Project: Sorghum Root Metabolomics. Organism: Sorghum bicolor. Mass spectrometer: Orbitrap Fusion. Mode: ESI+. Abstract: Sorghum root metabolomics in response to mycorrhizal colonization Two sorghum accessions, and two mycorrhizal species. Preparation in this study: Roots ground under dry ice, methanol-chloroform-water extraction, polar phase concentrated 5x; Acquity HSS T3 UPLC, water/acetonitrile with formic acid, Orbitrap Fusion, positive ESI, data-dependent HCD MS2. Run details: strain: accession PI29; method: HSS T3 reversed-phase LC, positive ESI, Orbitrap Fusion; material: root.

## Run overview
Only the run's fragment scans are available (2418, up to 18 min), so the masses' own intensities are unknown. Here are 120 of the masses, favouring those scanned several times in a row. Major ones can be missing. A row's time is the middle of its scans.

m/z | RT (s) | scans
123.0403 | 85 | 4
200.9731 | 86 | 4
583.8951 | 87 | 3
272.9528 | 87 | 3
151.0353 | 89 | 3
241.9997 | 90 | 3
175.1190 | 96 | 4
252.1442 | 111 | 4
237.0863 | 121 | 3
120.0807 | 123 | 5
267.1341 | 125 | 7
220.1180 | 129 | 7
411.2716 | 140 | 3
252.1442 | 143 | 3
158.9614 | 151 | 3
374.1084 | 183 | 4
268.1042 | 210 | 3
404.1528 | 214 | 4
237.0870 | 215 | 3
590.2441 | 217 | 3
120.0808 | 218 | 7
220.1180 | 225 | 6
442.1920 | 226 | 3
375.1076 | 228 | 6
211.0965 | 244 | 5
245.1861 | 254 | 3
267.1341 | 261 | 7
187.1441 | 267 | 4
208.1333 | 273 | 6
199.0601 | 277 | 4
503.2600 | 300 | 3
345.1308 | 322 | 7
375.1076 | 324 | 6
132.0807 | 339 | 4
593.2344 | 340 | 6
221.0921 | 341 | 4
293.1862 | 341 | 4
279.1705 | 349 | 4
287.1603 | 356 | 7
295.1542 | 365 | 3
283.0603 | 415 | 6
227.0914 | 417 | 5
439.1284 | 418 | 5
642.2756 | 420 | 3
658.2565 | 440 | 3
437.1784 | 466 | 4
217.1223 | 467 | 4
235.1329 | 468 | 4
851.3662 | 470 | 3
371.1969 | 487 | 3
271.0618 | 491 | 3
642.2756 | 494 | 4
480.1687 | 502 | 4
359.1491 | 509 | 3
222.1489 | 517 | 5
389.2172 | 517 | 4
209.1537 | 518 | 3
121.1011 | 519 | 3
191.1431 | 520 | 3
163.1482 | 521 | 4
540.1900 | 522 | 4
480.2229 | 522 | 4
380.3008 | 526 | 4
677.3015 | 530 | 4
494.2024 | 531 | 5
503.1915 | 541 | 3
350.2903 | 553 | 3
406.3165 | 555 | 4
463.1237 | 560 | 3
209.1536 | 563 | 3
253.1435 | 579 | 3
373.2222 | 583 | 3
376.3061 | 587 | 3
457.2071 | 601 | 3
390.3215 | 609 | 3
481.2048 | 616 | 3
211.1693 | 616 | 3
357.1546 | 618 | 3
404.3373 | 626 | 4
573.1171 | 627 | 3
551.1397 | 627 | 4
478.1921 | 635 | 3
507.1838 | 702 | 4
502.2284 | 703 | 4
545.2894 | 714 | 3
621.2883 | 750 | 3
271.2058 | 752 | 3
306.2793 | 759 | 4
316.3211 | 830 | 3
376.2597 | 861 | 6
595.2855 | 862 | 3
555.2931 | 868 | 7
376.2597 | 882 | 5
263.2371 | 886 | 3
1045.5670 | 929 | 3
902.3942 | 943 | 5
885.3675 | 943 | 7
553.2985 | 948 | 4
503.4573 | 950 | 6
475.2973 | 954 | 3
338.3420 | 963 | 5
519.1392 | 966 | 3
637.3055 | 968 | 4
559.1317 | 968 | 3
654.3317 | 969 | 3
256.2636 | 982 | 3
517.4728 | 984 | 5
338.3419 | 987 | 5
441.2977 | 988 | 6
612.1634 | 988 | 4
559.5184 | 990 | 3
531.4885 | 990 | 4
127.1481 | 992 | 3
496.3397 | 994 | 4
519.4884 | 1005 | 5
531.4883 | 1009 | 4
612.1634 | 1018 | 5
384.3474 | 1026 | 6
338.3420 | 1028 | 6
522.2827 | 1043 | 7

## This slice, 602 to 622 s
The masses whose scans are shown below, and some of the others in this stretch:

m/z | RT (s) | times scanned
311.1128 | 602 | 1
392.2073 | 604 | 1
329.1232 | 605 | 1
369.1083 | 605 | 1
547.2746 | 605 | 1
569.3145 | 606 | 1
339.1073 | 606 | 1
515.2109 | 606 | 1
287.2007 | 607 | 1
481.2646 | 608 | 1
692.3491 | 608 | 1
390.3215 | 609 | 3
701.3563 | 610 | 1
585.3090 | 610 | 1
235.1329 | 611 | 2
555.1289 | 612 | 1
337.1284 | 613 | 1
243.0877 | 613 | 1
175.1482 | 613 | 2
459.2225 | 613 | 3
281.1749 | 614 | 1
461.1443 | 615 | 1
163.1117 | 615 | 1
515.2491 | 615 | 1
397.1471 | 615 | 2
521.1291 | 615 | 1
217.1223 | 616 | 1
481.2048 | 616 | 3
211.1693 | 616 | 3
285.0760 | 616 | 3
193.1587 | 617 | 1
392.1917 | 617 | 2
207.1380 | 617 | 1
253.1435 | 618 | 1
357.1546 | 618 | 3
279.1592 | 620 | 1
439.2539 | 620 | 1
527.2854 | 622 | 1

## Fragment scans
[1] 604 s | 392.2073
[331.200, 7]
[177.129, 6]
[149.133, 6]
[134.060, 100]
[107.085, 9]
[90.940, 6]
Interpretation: Small ions: 107.085 C8H11+. Formula candidates: C21H30NO6+, score 0.40. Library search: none.

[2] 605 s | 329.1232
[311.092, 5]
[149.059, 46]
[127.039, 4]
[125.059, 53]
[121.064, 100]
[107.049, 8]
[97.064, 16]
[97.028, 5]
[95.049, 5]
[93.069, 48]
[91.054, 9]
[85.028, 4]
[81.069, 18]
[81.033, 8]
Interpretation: Ion formula C15H21O8+; adduct and structure open. Likely class: Prenol lipids.
Peaks: 149.059 = C9H9O2+ | 127.039 = C6H7O3+ | 125.059 = C7H9O2+ | 121.064 = C8H9O+ | 107.049 = C7H7O+ | 97.064 = C6H9O+ | 97.028 = C5H5O2+ | 95.049 = C6H7O+ | 93.069 = C7H9+ | 91.054 = C7H7+ | 85.028 = C4H5O2+ | 81.069 = C6H9+ | 81.033 = C5H5O+
Ranked candidates for C15H22O9 [M+H-H2O]+: aucubin, OCC1=CC(O)C2C=COC(OC3OC(CO)C(O)C(O)C3O)C12 (49%) | none of these (51%)

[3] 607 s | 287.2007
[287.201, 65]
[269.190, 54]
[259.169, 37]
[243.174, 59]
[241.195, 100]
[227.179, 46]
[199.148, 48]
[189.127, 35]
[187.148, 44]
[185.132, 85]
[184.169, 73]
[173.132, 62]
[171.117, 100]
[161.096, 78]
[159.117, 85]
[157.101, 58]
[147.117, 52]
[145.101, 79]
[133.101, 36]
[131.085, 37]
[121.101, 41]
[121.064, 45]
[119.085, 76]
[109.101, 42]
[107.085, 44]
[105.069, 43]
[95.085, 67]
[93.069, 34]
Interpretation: Ion formula C19H27O2+; adduct and structure open.
Peaks: 287.201 = C19H27O2+ (precursor) | 269.190 = C19H25O+ (H2O lost) | 259.169 = C17H23O2+ (C2H4 lost) | 243.174 = C17H23O+ (C2H4O lost) | 241.195 = C18H25+ (CH2O2 lost) | 227.179 = C17H23+ (C2H4O2 lost) | 199.148 = C15H19+ (C4H8O2 lost) | 189.127 = C13H17O+ (C6H10O lost) | 187.148 = C14H19+ | 185.132 = C14H17+ | 173.132 = C13H17+ | 171.117 = C13H15+ | 161.096 = C11H13O+ | 159.117 = C12H15+ | 157.101 = C12H13+ | 147.117 = C11H15+ | 145.101 = C11H13+ | 133.101 = C10H13+ | 131.085 = C10H11+ | 121.101 = C9H13+ | 121.064 = C8H9O+ | 119.085 = C9H11+ | 109.101 = C8H13+ | 107.085 = C8H11+ | 105.069 = C8H9+ | 95.085 = C7H11+ | 93.069 = C7H9+

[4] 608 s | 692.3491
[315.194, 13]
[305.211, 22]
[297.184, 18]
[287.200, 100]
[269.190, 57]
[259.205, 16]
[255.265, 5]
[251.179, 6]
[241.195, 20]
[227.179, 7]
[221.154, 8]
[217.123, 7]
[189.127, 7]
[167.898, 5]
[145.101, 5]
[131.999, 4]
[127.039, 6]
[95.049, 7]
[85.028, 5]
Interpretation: Ion C32H54NO15+, likely [M+NH4]+ of C32H50O15; structure open. Likely class: Prenol lipids.
Peaks: 315.194 = C20H27O3+ | 297.184 = C20H25O2+ | 287.200 = C19H27O2+ | 269.190 = C19H25O+ | 259.205 = C18H27O+ | 251.179 = C19H23+ | 227.179 = C17H23+ | 189.127 = C13H17O+ | 145.101 = C11H13+ | 127.039 = C6H7O3+ | 95.049 = C6H7O+ | 85.028 = C4H5O2+

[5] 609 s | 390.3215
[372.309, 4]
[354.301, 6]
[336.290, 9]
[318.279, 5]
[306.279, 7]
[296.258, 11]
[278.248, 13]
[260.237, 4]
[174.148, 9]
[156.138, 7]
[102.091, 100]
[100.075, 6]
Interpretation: Ion C21H44NO5+, likely [M+H]+ of C21H43NO5; structure open.
Peaks: 372.309 = C21H42NO4+ (H2O lost) | 306.279 = C20H36NO+ | 296.258 = C18H34NO2+ | 278.248 = C18H32NO+ | 174.148 = C9H20NO2+ | 156.138 = C9H18NO+ | 102.091 = C5H12NO+ | 100.075 = C5H10NO+

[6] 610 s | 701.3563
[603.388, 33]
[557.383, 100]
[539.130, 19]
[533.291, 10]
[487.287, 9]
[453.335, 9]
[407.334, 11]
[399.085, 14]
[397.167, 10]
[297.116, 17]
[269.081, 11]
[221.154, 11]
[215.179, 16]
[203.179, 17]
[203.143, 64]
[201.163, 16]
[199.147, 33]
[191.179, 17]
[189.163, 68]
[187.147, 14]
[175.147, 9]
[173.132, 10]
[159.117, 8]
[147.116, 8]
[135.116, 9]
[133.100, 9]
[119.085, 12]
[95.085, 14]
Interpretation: Small ions: 159.117 C12H15+, 147.116 C11H15+, 135.116 C10H15+, 119.085 C9H11+, 95.085 C7H11+. Formula candidates: C37H51F2N4O5S+, score 0.15. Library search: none.

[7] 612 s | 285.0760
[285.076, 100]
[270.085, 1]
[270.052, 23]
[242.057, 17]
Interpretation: Tentatively Acacetin, COc1ccc(-c2cc(=O)c3c(O)cc(O)cc3o2)cc1 or a related isomer (C16H12O5, [M+H]+).
Peaks: 285.076 = C16H13O5+ (precursor) | 270.052 = C15H10O5+• | 242.057 = C14H10O4+•
Ranked candidates for C16H12O5 [M+H]+: Acacetin, COc1ccc(-c2cc(=O)c3c(O)cc(O)cc3o2)cc1 (21%) | Genkwanin, COc1cc(O)c2c(=O)cc(-c3ccc(O)cc3)oc2c1 (8%) | none of these (71%)

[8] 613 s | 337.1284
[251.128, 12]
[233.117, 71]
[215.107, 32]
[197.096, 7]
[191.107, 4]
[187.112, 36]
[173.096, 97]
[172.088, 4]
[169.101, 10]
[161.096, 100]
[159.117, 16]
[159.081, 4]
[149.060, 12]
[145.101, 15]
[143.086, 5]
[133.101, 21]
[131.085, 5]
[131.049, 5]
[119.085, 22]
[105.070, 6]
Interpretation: Ion C17H21O7+, likely [M+H]+ of C17H20O7; structure open.
Peaks: 251.128 = C14H19O4+ (C3H2O3 lost) | 233.117 = C14H17O3+ | 215.107 = C14H15O2+ | 197.096 = C14H13O+ | 191.107 = C12H15O2+ | 187.112 = C13H15O+ | 173.096 = C12H13O+ | 169.101 = C13H13+ | 161.096 = C11H13O+ | 159.117 = C12H15+ | 159.081 = C11H11O+ | 149.060 = C9H9O2+ | 145.101 = C11H13+ | 143.086 = C11H11+ | 133.101 = C10H13+ | 131.085 = C10H11+ | 131.049 = C9H7O+ | 119.085 = C9H11+ | 105.070 = C8H9+

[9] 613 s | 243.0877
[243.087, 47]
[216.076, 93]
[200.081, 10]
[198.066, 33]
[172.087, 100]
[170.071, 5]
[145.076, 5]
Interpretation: [M+H]+, C12H10N4O2, Cc1cc2nc3nc(O)nc(O)c3nc2cc1C, lumichrome [level 2].
Peaks: 243.087 = C12H11N4O2+ (precursor) | 216.076 = C11H10N3O2+ (HCN lost) | 200.081 = C11H10N3O+ (HNCO lost) | 198.066 = C11H8N3O+ (CH3NO lost) | 172.087 = C10H10N3+ (C2HNO2 lost) | 170.071 = C10H8N3+ (C2H3NO2 lost) | 145.076 = C9H9N2+ (C3H2N2O2 lost)

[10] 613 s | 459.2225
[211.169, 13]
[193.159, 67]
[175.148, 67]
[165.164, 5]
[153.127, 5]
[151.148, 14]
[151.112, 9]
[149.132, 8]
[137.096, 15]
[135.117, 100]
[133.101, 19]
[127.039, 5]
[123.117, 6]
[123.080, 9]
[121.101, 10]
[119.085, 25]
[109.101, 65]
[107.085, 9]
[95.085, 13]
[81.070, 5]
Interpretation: Tentatively CC1=CC(=O)CC(C)(C)C1CCC(C)OC1OC(COC(=O)CC(=O)O)C(O)C(O)C1O or a related isomer (C22H34O10, [M+H]+). Likely class: Fatty Acyls.
Peaks: 211.169 = C13H23O2+ | 193.159 = C13H21O+ | 175.148 = C13H19+ | 165.164 = C12H21+ | 153.127 = C10H17O+ | 151.148 = C11H19+ | 151.112 = C10H15O+ | 149.132 = C11H17+ | 137.096 = C9H13O+ | 135.117 = C10H15+ | 133.101 = C10H13+ | 127.039 = C6H7O3+ | 123.117 = C9H15+ | 123.080 = C8H11O+ | 121.101 = C9H13+ | 119.085 = C9H11+ | 109.101 = C8H13+ | 107.085 = C8H11+ | 95.085 = C7H11+ | 81.070 = C6H9+

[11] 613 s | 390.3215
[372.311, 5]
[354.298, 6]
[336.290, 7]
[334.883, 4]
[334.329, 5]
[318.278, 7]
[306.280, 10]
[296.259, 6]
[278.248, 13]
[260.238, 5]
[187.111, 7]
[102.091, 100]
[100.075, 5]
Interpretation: Ion C21H44NO5+, likely [M+H]+ of C21H43NO5; structure open.
Peaks: 354.298 = C21H40NO3+ (2 H2O lost) | 318.278 = C21H36NO+ | 187.111 = C13H15O+ | 102.091 = C5H12NO+ | 100.075 = C5H10NO+

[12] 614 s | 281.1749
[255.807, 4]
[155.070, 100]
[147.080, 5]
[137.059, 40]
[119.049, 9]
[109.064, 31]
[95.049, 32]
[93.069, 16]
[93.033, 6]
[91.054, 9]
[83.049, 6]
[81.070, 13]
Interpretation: Ion C16H25O4+, likely [M+H]+ of C16H24O4; structure open.
Peaks: 155.070 = C8H11O3+ | 147.080 = C10H11O+ | 137.059 = C8H9O2+ | 119.049 = C8H7O+ | 109.064 = C7H9O+ | 95.049 = C6H7O+ | 93.069 = C7H9+ | 93.033 = C6H5O+ | 91.054 = C7H7+ | 83.049 = C5H7O+ | 81.070 = C6H9+

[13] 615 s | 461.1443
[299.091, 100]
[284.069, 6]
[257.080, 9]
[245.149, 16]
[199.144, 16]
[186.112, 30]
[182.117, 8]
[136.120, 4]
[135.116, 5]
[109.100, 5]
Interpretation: Ion C23H25O10+, likely [M+H]+ of C23H24O10; structure open.
Peaks: 299.091 = C17H15O5+ | 257.080 = C15H13O4+ | 135.116 = C10H15+ | 109.100 = C8H13+

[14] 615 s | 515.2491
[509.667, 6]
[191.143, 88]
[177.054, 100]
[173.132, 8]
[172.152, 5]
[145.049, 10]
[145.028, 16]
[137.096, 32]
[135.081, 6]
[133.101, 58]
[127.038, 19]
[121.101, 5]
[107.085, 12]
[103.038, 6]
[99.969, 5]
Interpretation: Ion formula C25H39O11+; adduct and structure open.
Peaks: 191.143 = C13H19O+ | 177.054 = C10H9O3+ | 173.132 = C13H17+ | 145.049 = C6H9O4+ | 145.028 = C9H5O2+ | 137.096 = C9H13O+ | 135.081 = C9H11O+ | 133.101 = C10H13+ | 127.038 = C6H7O3+ | 121.101 = C9H13+ | 107.085 = C8H11+ | 103.038 = C4H7O3+

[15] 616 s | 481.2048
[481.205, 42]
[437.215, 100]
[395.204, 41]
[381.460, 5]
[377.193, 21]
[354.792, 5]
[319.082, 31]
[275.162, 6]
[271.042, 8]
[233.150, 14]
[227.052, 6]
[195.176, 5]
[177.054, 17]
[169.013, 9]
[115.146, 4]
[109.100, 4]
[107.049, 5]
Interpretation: Comes out with scan 10, and the two masses fit one molecule, C22H34O10, as [M+H]+ there and [M+Na]+ here. So this ion is probably C22H34NaO10+.

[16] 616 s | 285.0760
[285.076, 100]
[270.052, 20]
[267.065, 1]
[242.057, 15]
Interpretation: Tentatively Acacetin, COc1ccc(-c2cc(=O)c3c(O)cc(O)cc3o2)cc1 or a related isomer (C16H12O5, [M+H]+).
Peaks: 285.076 = C16H13O5+ (precursor) | 270.052 = C15H10O5+• | 267.065 = C16H11O4+ (H2O lost) | 242.057 = C14H10O4+•
Ranked candidates for C16H12O5 [M+H]+: Acacetin, COc1ccc(-c2cc(=O)c3c(O)cc(O)cc3o2)cc1 (21%) | Genkwanin, COc1cc(O)c2c(=O)cc(-c3ccc(O)cc3)oc2c1 (8%) | none of these (71%)

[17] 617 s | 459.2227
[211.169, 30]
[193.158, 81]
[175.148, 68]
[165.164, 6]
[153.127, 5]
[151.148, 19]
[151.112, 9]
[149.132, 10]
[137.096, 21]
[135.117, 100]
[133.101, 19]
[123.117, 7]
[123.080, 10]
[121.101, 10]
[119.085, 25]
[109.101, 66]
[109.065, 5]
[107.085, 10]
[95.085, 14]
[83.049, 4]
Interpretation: Tentatively CC1=CC(=O)CC(C)(C)C1CCC(C)OC1OC(COC(=O)CC(=O)O)C(O)C(O)C1O or a related isomer (C22H34O10, [M+H]+).
Peaks: 211.169 = C13H23O2+ | 193.158 = C13H21O+ | 175.148 = C13H19+ | 165.164 = C12H21+ | 153.127 = C10H17O+ | 151.148 = C11H19+ | 151.112 = C10H15O+ | 149.132 = C11H17+ | 137.096 = C9H13O+ | 135.117 = C10H15+ | 133.101 = C10H13+ | 123.117 = C9H15+ | 123.080 = C8H11O+ | 121.101 = C9H13+ | 119.085 = C9H11+ | 109.101 = C8H13+ | 109.065 = C7H9O+ | 107.085 = C8H11+ | 95.085 = C7H11+ | 83.049 = C5H7O+

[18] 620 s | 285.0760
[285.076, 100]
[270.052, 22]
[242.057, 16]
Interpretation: Ion formula C16H13O5+; adduct and structure open.

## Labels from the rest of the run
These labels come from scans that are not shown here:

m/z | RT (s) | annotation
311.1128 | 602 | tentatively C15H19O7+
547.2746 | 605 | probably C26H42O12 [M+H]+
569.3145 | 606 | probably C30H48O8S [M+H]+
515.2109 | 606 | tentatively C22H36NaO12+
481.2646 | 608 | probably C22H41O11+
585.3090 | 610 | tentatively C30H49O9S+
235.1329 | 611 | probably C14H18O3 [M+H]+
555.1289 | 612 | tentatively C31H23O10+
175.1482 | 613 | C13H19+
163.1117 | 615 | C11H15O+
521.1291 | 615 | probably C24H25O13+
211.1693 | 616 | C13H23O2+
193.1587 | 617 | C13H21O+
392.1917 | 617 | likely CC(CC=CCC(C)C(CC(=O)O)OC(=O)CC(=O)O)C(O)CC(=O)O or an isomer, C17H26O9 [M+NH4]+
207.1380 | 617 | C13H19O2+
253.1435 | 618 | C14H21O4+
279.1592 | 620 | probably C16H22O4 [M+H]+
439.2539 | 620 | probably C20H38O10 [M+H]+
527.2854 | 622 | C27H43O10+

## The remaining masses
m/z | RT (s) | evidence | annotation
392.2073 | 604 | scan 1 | unknown
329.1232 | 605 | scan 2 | C15H21O8+
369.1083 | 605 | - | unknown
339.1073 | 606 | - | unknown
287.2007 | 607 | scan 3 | C19H27O2+
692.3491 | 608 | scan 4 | probably C32H50O15 [M+NH4]+
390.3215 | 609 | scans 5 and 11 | probably C21H43NO5 [M+H]+
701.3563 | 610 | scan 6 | unknown
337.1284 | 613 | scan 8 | probably C17H20O7 [M+H]+
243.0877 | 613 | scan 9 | putatively lumichrome, C12H10N4O2 [M+H]+
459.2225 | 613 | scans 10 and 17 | tentatively CC1=CC(=O)CC(C)(C)C1CCC(C)OC1OC(COC(=O)CC(=O)O)C(O)C(O)C1O or an isomer, C22H34O10 [M+H]+
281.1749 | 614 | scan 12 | probably C16H24O4 [M+H]+
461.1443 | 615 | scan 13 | probably C23H24O10 [M+H]+
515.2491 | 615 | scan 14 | C25H39O11+
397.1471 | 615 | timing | probably [M+Na]+ of the molecule that gives 392.1917 (C17H26O9)
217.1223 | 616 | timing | probably [M+H-H2O]+ of the molecule that gives 235.1329 (C14H18O3)
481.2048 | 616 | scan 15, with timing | probably [M+Na]+ of the molecule that gives 459.2225 (C22H34O10)
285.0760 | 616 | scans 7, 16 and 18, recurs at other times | tentatively Acacetin or an isomer, C16H12O5 [M+H]+ (perhaps background, or a peak's tail)
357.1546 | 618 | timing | probably [M+H-H2O]+ of the molecule that gives 392.1917 (C17H26O9)

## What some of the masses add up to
- At 611 s, 2 masses probably come from one molecule, C14H18O3: 235.1329 [M+H]+ and 217.1223 [M+H-H2O]+.
- At 613 s, 2 masses probably come from one molecule, tentatively CC1=CC(=O)CC(C)(C)C1CCC(C)OC1OC(COC(=O)CC(=O)O)C(O)C(O)C1O or an isomer (C22H34O10): 459.2225 [M+H]+ and 481.2048 [M+Na]+.
- At 617 s, 3 masses probably come from one molecule, likely CC(CC=CCC(C)C(CC(=O)O)OC(=O)CC(=O)O)C(O)CC(=O)O or an isomer (C17H26O9): 392.1917 [M+NH4]+, 397.1471 [M+Na]+ and 357.1546 [M+H-H2O]+.